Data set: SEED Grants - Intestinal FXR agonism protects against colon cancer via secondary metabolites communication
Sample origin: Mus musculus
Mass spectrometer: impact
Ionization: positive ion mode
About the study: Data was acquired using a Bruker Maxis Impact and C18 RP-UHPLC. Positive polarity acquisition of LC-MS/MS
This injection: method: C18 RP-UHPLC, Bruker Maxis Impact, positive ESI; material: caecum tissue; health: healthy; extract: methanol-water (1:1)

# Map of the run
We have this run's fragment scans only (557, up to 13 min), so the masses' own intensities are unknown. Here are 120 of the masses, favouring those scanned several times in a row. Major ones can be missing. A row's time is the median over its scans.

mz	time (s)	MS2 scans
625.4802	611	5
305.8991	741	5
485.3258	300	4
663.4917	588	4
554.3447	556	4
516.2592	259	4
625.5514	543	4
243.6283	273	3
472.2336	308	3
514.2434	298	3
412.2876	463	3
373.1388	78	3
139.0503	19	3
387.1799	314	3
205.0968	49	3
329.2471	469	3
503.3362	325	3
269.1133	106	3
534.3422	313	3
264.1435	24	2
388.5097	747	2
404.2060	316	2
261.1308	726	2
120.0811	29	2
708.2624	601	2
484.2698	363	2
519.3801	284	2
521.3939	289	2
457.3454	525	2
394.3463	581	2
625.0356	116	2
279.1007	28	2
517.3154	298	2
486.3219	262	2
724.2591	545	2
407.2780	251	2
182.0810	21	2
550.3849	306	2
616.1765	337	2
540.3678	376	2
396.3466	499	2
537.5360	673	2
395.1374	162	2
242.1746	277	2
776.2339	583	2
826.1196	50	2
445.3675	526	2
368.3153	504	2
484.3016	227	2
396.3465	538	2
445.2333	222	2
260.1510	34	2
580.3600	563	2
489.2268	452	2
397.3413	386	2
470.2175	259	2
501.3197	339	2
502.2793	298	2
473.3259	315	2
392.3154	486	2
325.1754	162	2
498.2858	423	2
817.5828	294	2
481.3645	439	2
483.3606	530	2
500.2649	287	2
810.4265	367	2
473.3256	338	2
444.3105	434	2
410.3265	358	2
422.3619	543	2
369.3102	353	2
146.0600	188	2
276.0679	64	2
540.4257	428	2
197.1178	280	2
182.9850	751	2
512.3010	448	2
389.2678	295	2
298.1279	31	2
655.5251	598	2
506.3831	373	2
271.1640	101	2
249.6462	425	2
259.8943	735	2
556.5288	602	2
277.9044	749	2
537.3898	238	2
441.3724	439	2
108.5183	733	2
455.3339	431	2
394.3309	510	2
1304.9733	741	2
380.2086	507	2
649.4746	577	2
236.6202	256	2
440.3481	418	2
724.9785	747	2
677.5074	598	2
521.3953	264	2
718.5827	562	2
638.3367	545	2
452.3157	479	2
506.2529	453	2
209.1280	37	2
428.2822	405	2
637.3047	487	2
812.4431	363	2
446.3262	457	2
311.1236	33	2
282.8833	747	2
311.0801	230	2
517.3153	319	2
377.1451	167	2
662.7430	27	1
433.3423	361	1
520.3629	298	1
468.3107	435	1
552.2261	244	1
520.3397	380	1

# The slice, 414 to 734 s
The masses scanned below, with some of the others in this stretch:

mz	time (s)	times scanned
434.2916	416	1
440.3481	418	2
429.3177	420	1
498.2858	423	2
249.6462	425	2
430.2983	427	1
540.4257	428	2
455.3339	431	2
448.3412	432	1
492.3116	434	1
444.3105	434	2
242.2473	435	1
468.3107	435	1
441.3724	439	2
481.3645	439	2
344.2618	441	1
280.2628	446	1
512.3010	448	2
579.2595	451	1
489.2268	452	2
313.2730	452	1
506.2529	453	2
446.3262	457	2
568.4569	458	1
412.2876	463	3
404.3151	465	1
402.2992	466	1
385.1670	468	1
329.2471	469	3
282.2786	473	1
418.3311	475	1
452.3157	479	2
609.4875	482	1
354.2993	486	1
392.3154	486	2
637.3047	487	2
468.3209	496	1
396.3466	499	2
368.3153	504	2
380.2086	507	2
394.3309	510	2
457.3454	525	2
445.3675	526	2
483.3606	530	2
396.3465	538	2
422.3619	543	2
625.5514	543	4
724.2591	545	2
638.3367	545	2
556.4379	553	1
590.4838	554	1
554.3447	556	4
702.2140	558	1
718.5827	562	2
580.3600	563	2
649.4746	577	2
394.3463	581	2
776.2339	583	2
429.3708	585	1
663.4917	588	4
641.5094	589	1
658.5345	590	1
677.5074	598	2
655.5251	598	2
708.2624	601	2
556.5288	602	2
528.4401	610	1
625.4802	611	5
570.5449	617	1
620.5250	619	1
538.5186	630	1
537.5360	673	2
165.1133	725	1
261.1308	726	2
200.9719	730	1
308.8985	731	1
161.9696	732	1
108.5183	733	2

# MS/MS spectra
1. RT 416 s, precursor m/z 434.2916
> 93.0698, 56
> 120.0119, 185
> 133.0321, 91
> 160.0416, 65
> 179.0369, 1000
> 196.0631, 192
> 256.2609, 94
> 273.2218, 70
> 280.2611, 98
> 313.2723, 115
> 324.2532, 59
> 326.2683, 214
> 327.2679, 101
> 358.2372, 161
Tentatively CCCCCCCCCCCCCCCC(=O)NC(CSCC(O)CO)C(=O)O or a related isomer (C22H43NO5S, [M+H]+). Likely class: Carboxylic acids and derivatives.
Annotated peaks:
- m/z 93.0698 C7H9+
- m/z 120.0119 C3H6NO2S+
- m/z 133.0321 C5H9O2S+
- m/z 160.0416 C6H10NO2S+
- m/z 179.0369 C6H11O4S+
- m/z 196.0631 C6H14NO4S+
- m/z 273.2218 C19H29O+
- m/z 324.2532 C19H34NO3+
- m/z 326.2683 C19H36NO3+ (C3H8O2S lost)

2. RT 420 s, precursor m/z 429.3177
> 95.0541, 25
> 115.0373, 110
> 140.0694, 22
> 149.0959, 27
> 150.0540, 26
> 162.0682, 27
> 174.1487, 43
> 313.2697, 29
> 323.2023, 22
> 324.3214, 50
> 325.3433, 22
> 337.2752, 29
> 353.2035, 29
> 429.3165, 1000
Low-mass fragments fit 174.1487 C9H20NO2+, 149.0959 C10H13O+. No confident formula. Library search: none.

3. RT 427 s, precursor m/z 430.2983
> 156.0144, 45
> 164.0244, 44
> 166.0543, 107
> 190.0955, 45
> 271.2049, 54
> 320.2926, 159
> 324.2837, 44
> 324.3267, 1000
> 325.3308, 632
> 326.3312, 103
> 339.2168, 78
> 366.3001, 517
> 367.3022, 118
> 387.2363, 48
Tentative composition C23H44NO4S+.
Annotated peaks:
- m/z 324.3267 C21H42NO+ (C2H2O3S lost)
- m/z 366.3001 C22H40NO3+ (CH4OS lost)

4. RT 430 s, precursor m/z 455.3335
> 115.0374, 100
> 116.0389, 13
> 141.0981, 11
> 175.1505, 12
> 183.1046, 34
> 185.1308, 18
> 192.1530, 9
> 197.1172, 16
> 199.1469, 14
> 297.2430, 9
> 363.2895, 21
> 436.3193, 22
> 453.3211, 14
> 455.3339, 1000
Tentative composition C24H48NaO6+. This scan alone may not settle the call.
Annotated peaks:
- m/z 115.0374 C3H8NaO3+
- m/z 197.1172 C11H17O3+
- m/z 297.2430 C18H33O3+
- m/z 363.2895 C23H39O3+
- m/z 455.3339 precursor

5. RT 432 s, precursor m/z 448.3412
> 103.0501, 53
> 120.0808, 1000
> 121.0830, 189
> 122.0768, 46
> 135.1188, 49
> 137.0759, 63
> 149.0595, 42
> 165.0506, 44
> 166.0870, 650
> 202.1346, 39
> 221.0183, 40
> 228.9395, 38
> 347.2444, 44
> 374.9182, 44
Composition C27H46NO4+; not identified further. This scan alone may not settle the call.
Annotated peaks:
- m/z 120.0808 C8H10N+
- m/z 149.0595 C9H9O2+
- m/z 166.0870 C9H12NO2+

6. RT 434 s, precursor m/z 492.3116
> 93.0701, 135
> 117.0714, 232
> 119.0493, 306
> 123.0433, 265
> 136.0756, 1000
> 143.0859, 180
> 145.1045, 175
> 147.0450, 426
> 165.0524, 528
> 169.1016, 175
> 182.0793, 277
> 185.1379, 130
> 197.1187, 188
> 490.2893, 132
Tentative composition C31H42NO4+.

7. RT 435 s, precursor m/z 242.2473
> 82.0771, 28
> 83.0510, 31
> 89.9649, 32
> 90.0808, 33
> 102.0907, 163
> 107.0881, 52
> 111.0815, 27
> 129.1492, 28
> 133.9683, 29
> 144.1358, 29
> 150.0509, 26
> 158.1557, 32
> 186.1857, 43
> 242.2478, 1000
Likely formula C15H31NO ([M+H]+, ion C15H32NO+).

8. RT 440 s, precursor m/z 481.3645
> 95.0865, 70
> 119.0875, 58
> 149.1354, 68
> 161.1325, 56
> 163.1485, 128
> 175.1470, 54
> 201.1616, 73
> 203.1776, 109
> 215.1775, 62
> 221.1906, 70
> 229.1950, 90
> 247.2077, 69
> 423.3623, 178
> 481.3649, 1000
Likely formula C30H50O3 ([M+Na]+, ion C30H50NaO3+).
Annotated peaks:
- m/z 161.1325 C12H17+
- m/z 163.1485 C12H19+
- m/z 175.1470 C13H19+
- m/z 221.1906 C15H25O+
- m/z 229.1950 C17H25+
- m/z 423.3623 C30H47O+
- m/z 481.3649 precursor

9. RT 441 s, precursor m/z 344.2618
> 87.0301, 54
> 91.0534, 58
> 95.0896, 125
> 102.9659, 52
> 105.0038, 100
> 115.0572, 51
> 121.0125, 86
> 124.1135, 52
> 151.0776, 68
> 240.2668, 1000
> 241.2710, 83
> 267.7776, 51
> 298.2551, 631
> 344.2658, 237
Composition C19H38NO2S+; not identified further. This scan alone may not settle the call.

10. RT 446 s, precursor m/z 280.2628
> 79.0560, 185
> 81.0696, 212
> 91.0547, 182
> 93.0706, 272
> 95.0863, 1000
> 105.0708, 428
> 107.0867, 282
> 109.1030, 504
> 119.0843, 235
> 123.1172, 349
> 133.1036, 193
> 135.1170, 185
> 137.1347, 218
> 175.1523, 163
Tentative composition C18H34NO+. This scan alone may not settle the call.
Annotated peaks:
- m/z 81.0696 C6H9+ (C12H25NO lost)
- m/z 91.0547 C7H7+
- m/z 93.0706 C7H9+ (C11H25NO lost)
- m/z 95.0863 C7H11+ (C11H23NO lost)
- m/z 105.0708 C8H9+
- m/z 123.1172 C9H15+ (C9H19NO lost)
- m/z 135.1170 C10H15+ (C8H19NO lost)

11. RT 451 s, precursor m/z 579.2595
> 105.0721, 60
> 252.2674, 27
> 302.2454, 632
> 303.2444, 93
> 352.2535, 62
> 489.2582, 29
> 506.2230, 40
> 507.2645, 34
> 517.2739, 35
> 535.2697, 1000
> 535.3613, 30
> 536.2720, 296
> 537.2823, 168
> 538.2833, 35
Tentative composition C34H35N4O5+.

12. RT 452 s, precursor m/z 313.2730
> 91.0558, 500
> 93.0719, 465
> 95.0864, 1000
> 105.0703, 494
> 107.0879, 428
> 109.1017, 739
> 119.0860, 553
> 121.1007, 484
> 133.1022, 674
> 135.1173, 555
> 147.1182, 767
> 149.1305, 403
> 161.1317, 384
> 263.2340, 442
Tentative composition C19H37O3+. This ion alone may not settle the call.

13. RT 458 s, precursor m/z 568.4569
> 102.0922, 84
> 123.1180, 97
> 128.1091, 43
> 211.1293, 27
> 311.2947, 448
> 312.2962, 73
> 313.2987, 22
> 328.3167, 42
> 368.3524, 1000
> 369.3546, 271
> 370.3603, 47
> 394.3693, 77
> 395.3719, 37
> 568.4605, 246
Likely formula C33H61NO6 ([M+H]+, ion C33H62NO6+). This scan alone may not settle the call.
Annotated peaks:
- m/z 102.0922 C5H12NO+
- m/z 311.2947 C20H39O2+
- m/z 368.3524 C23H46NO2+
- m/z 568.4605 precursor
Chance of each structure for C33H61NO6 [M+H]+:
- CCCCCCCCCCCCCCCCCC(=O)OCCN1C(C)(C)CC(OC(=O)CCC(=O)O)CC1(C)C (in silico), p=0.18
- not listed, p=0.82

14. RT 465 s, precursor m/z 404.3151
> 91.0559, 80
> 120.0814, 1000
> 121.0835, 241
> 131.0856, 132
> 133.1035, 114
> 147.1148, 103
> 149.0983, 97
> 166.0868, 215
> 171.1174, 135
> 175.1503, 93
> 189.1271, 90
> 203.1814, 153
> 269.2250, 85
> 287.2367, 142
[M+H]+ of C25H41NO3; probably Phe-C16:0, CCCCCCCCCCCCCCCC(=O)NC(Cc1ccccc1)C(=O)O or a near isomer. Likely class: Carboxylic acids and derivatives.
Annotated peaks:
- m/z 120.0814 C8H10N+
- m/z 131.0856 C10H11+
- m/z 166.0868 C9H12NO2+
- m/z 171.1174 C13H15+
- m/z 189.1271 C13H17O+
- m/z 287.2367 C20H31O+ (C5H11NO2 lost)
Chance of each structure for C25H41NO3 [M+H]+:
- Phe-C16:0, CCCCCCCCCCCCCCCC(=O)NC(Cc1ccccc1)C(=O)O, p=0.47
- not listed, p=0.53

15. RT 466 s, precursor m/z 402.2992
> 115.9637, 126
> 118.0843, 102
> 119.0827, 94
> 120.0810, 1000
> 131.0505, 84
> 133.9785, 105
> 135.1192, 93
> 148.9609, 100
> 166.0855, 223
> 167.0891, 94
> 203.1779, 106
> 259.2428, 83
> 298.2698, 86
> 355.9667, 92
Likely formula C25H39NO3 ([M+H]+, ion C25H40NO3+). Likely class: Carboxylic acids and derivatives.
Annotated peaks:
- m/z 120.0810 C8H10N+
- m/z 166.0855 C9H12NO2+
- m/z 259.2428 C19H31+ (C6H9NO3 lost)

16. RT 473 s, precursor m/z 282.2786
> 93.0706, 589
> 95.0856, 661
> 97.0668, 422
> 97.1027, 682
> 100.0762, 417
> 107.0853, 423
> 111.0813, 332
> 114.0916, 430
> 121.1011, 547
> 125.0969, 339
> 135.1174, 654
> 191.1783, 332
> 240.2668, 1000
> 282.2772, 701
Low-mass fragments fit 114.0916 C6H12NO+, 100.0762 C5H10NO+, 95.0856 C7H11+. No confident formula. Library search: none.

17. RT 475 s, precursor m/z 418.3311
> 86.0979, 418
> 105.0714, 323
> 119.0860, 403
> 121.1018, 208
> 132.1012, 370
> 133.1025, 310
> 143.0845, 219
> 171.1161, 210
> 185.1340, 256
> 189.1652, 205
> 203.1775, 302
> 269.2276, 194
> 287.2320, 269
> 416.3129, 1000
Tentative composition C26H44NO3+. This scan alone may not settle the call.

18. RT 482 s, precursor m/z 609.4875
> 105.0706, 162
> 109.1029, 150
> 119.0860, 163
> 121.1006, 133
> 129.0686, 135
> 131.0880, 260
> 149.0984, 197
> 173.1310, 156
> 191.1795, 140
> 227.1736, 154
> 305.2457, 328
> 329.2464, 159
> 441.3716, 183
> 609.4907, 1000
Tentative composition C40H65O4+.

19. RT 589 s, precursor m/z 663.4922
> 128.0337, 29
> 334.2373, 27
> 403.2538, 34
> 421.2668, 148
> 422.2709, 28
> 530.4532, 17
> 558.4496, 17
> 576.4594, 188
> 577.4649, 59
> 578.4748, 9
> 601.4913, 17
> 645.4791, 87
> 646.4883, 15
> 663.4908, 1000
Tentatively Topostin D (D640), CCCCCCCCCCCCCC(CC(=O)NCC(=O)NC(CO)C(=O)O)OC(=O)CCCCCCCCCCCC(C)C or a related isomer (C36H68N2O7, [M+Na]+). Likely class: Carboxylic acids and derivatives.
Annotated peaks:
- m/z 128.0337 C5H6NO3+
- m/z 334.2373 C20H32NO3+
- m/z 421.2668 C21H38N2NaO5+
- m/z 530.4532 C32H61NNaO3+ (C4H7NO4 lost)
- m/z 576.4594 C33H63NNaO5+ (C3H5NO2 lost)
- m/z 578.4748 C33H65NNaO5+ (C3H3NO2 lost)
- m/z 601.4913 C35H66N2NaO4+ (CH2O3 lost)
- m/z 645.4791 C36H66N2NaO6+ (H2O lost)
- m/z 663.4908 precursor

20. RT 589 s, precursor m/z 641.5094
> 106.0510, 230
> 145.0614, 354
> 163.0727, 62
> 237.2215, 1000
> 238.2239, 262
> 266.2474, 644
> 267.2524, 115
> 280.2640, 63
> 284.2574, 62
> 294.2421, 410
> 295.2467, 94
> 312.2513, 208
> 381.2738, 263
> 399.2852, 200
Elutes with scan 19, and the two masses fit one molecule, C36H68N2O7, as [M+Na]+ there and [M+H]+ here. The ion is then C36H69N2O7+.
Annotated peaks:
- m/z 145.0614 C5H9N2O3+
- m/z 237.2215 C16H29O+
- m/z 266.2474 C17H32NO+
- m/z 280.2640 C18H34NO+
- m/z 284.2574 C17H34NO2+
- m/z 294.2421 C18H32NO2+
- m/z 381.2738 C21H37N2O4+
- m/z 399.2852 C21H39N2O5+
Chance of each structure for C36H68N2O7 [M+H]+:
- Topostin D (D640), CCCCCCCCCCCCCC(CC(=O)NCC(=O)NC(CO)C(=O)O)OC(=O)CCCCCCCCCCCC(C)C, p=0.21
- CC(C)CCCCCCCCCCCC(=O)OC(CCCCCCCCCCC(C)C)CC(=O)NCC(=O)NC(CO)C(=O)O, p=0.20
- NAGlySer 15:0/16:0, CCCCCCCCCCCCCCC(=O)OC(CCCCCCCC)CCCCCCC(=O)NCC(=O)NC(CO)C(=O)O, p=0.13
- not listed, p=0.46

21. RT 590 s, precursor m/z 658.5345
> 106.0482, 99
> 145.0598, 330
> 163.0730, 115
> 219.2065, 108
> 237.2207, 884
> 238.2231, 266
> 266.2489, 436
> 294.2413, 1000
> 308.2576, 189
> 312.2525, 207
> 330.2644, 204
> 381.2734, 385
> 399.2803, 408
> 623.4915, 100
Comes out with scan 19, and together they fit one molecule, C36H68N2O7, as [M+Na]+ there and [M+NH4]+ here. That would make the ion C36H72N3O7+.

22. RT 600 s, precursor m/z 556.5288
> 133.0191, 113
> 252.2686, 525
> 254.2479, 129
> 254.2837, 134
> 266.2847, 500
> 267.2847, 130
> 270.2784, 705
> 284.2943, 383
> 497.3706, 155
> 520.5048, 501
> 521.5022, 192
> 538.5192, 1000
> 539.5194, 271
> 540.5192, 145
Likely formula C34H69NO4 ([M+H]+, ion C34H70NO4+). Likely class: Sphingolipids.
Annotated peaks:
- m/z 252.2686 C17H34N+
- m/z 254.2479 C16H32NO+
- m/z 254.2837 C17H36N+
- m/z 266.2847 C18H36N+
- m/z 270.2784 C17H36NO+
- m/z 284.2943 C18H38NO+
- m/z 538.5192 C34H68NO3+ (H2O lost)

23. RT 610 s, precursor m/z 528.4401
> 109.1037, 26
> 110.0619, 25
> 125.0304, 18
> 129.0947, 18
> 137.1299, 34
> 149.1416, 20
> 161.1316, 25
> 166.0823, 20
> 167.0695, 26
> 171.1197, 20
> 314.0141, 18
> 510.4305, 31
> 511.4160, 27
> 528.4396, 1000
Tentative composition C34H58NO3+.

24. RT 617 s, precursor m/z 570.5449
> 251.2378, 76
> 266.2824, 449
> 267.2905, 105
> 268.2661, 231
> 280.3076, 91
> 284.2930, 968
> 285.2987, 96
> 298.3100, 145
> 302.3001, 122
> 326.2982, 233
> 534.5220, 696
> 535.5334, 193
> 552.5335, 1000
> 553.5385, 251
Composition C35H72NO4+; not identified further. This scan alone may not settle the call.

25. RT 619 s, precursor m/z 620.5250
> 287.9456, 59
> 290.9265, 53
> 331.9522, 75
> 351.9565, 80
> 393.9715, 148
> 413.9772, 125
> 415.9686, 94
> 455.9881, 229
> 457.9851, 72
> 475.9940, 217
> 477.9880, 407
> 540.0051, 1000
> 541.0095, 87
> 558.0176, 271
Tentative composition C38H70NO5+. Some main peaks are unassigned, so the spectrum may be mixed.

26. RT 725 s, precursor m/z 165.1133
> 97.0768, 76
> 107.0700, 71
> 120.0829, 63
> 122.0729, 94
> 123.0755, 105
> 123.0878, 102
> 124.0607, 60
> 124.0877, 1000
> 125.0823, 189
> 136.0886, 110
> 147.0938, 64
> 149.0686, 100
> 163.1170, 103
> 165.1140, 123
Tentative composition C8H13N4+.
Annotated peaks:
- m/z 97.0768 C5H9N2+ (C3H4N2 lost)
- m/z 124.0877 C6H10N3+ (C2H3N lost)
- m/z 125.0823 C5H9N4+ (C3H4 lost)
- m/z 165.1140 precursor

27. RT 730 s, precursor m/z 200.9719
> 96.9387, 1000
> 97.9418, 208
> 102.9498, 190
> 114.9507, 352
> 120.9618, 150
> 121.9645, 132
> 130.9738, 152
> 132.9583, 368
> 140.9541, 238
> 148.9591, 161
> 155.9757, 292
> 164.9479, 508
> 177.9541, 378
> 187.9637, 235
Likely inorganic or metal-containing ion.

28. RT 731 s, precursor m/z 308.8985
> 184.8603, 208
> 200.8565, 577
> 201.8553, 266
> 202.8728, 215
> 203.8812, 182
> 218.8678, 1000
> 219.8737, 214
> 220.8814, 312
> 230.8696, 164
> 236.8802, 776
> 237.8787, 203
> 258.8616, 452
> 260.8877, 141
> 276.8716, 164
Likely inorganic or metal-containing ion.

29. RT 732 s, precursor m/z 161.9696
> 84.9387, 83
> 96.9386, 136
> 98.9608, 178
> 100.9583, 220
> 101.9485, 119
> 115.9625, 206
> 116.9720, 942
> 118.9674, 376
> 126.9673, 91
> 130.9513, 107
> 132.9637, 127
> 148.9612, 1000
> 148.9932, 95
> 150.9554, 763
Likely inorganic or metal-containing ion.

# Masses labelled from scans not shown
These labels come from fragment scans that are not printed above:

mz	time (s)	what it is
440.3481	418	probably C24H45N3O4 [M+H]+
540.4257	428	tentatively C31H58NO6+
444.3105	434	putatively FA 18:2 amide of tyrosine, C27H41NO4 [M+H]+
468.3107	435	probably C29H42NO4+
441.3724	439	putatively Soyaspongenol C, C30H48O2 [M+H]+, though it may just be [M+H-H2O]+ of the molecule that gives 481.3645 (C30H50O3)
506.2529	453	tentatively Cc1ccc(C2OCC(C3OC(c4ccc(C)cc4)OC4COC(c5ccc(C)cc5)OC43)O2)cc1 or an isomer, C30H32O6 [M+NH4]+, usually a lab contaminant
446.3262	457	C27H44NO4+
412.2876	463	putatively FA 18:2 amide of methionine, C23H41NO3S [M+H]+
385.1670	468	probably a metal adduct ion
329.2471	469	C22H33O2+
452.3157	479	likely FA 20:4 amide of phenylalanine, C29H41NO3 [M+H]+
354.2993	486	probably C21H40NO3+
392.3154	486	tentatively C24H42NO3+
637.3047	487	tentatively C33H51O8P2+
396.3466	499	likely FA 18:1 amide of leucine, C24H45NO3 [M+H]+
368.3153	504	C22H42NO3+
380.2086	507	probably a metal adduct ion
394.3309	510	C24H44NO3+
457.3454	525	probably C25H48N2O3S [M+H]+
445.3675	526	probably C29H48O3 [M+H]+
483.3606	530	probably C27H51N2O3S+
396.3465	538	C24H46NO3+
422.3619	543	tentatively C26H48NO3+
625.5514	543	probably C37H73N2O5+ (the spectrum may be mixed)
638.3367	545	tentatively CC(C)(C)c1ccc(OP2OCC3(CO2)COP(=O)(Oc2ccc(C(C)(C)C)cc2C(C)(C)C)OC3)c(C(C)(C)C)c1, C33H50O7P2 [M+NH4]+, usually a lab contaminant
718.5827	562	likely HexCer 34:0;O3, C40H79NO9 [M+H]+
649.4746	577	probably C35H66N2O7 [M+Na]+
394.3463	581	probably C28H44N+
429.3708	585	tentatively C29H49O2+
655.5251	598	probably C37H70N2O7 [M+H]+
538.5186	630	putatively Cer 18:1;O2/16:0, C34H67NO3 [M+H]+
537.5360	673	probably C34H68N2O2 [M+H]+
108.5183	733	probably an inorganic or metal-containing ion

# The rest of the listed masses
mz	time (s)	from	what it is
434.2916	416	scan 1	tentatively CCCCCCCCCCCCCCCC(=O)NC(CSCC(O)CO)C(=O)O or an isomer, C22H43NO5S [M+H]+
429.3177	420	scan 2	no label
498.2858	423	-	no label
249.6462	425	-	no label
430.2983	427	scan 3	tentatively C23H44NO4S+
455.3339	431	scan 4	tentatively C24H48NaO6+
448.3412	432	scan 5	probably C27H46NO4+
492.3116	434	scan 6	tentatively C31H42NO4+
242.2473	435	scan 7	probably C15H31NO [M+H]+
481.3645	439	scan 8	probably C30H50O3 [M+Na]+
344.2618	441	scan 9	probably C19H38NO2S+
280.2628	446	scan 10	tentatively C18H34NO+
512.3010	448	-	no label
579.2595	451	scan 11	tentatively C34H35N4O5+
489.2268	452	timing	probably [M+H]+ of the molecule that gives 506.2529 (C30H32O6), usually a lab contaminant
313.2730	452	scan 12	tentatively C19H37O3+
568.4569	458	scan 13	probably C33H61NO6 [M+H]+
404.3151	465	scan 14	likely Phe-C16:0 or an isomer, C25H41NO3 [M+H]+
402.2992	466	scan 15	probably C25H39NO3 [M+H]+
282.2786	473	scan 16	no label
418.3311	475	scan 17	tentatively C26H44NO3+
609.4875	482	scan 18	tentatively C40H65O4+
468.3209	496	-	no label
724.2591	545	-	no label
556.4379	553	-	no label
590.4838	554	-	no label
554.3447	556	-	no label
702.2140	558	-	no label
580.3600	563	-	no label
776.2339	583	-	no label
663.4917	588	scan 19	tentatively Topostin D (D640) or an isomer, C36H68N2O7 [M+Na]+
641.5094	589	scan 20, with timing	probably [M+H]+ of the molecule that gives 663.4917 (tentatively Topostin D (D640) or an isomer)
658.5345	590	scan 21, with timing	probably [M+NH4]+ of the molecule that gives 663.4917 (tentatively Topostin D (D640) or an isomer)
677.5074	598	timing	probably [M+Na]+ of the molecule that gives 655.5251 (C37H70N2O7)
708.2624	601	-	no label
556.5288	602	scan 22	probably C34H69NO4 [M+H]+
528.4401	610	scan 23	tentatively C34H58NO3+
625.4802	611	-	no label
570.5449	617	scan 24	probably C35H72NO4+
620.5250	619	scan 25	tentatively C38H70NO5+ (the spectrum may be mixed)
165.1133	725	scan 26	tentatively C8H13N4+
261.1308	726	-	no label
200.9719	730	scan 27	probably an inorganic or metal-containing ion
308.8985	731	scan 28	probably an inorganic or metal-containing ion
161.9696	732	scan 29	probably an inorganic or metal-containing ion

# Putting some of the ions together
- At 453 s, 2 masses probably come from one molecule, tentatively Cc1ccc(C2OCC(C3OC(c4ccc(C)cc4)OC4COC(c5ccc(C)cc5)OC43)O2)cc1 or an isomer (C30H32O6), usually a lab contaminant: 506.2529 [M+NH4]+ and 489.2268 [M+H]+.
- At 588 s, 3 masses probably come from one molecule, tentatively Topostin D (D640) or an isomer (C36H68N2O7): 663.4917 [M+Na]+, 641.5094 [M+H]+ and 658.5345 [M+NH4]+.
- At 598 s, 2 masses probably come from one molecule, C37H70N2O7: 655.5251 [M+H]+ and 677.5074 [M+Na]+.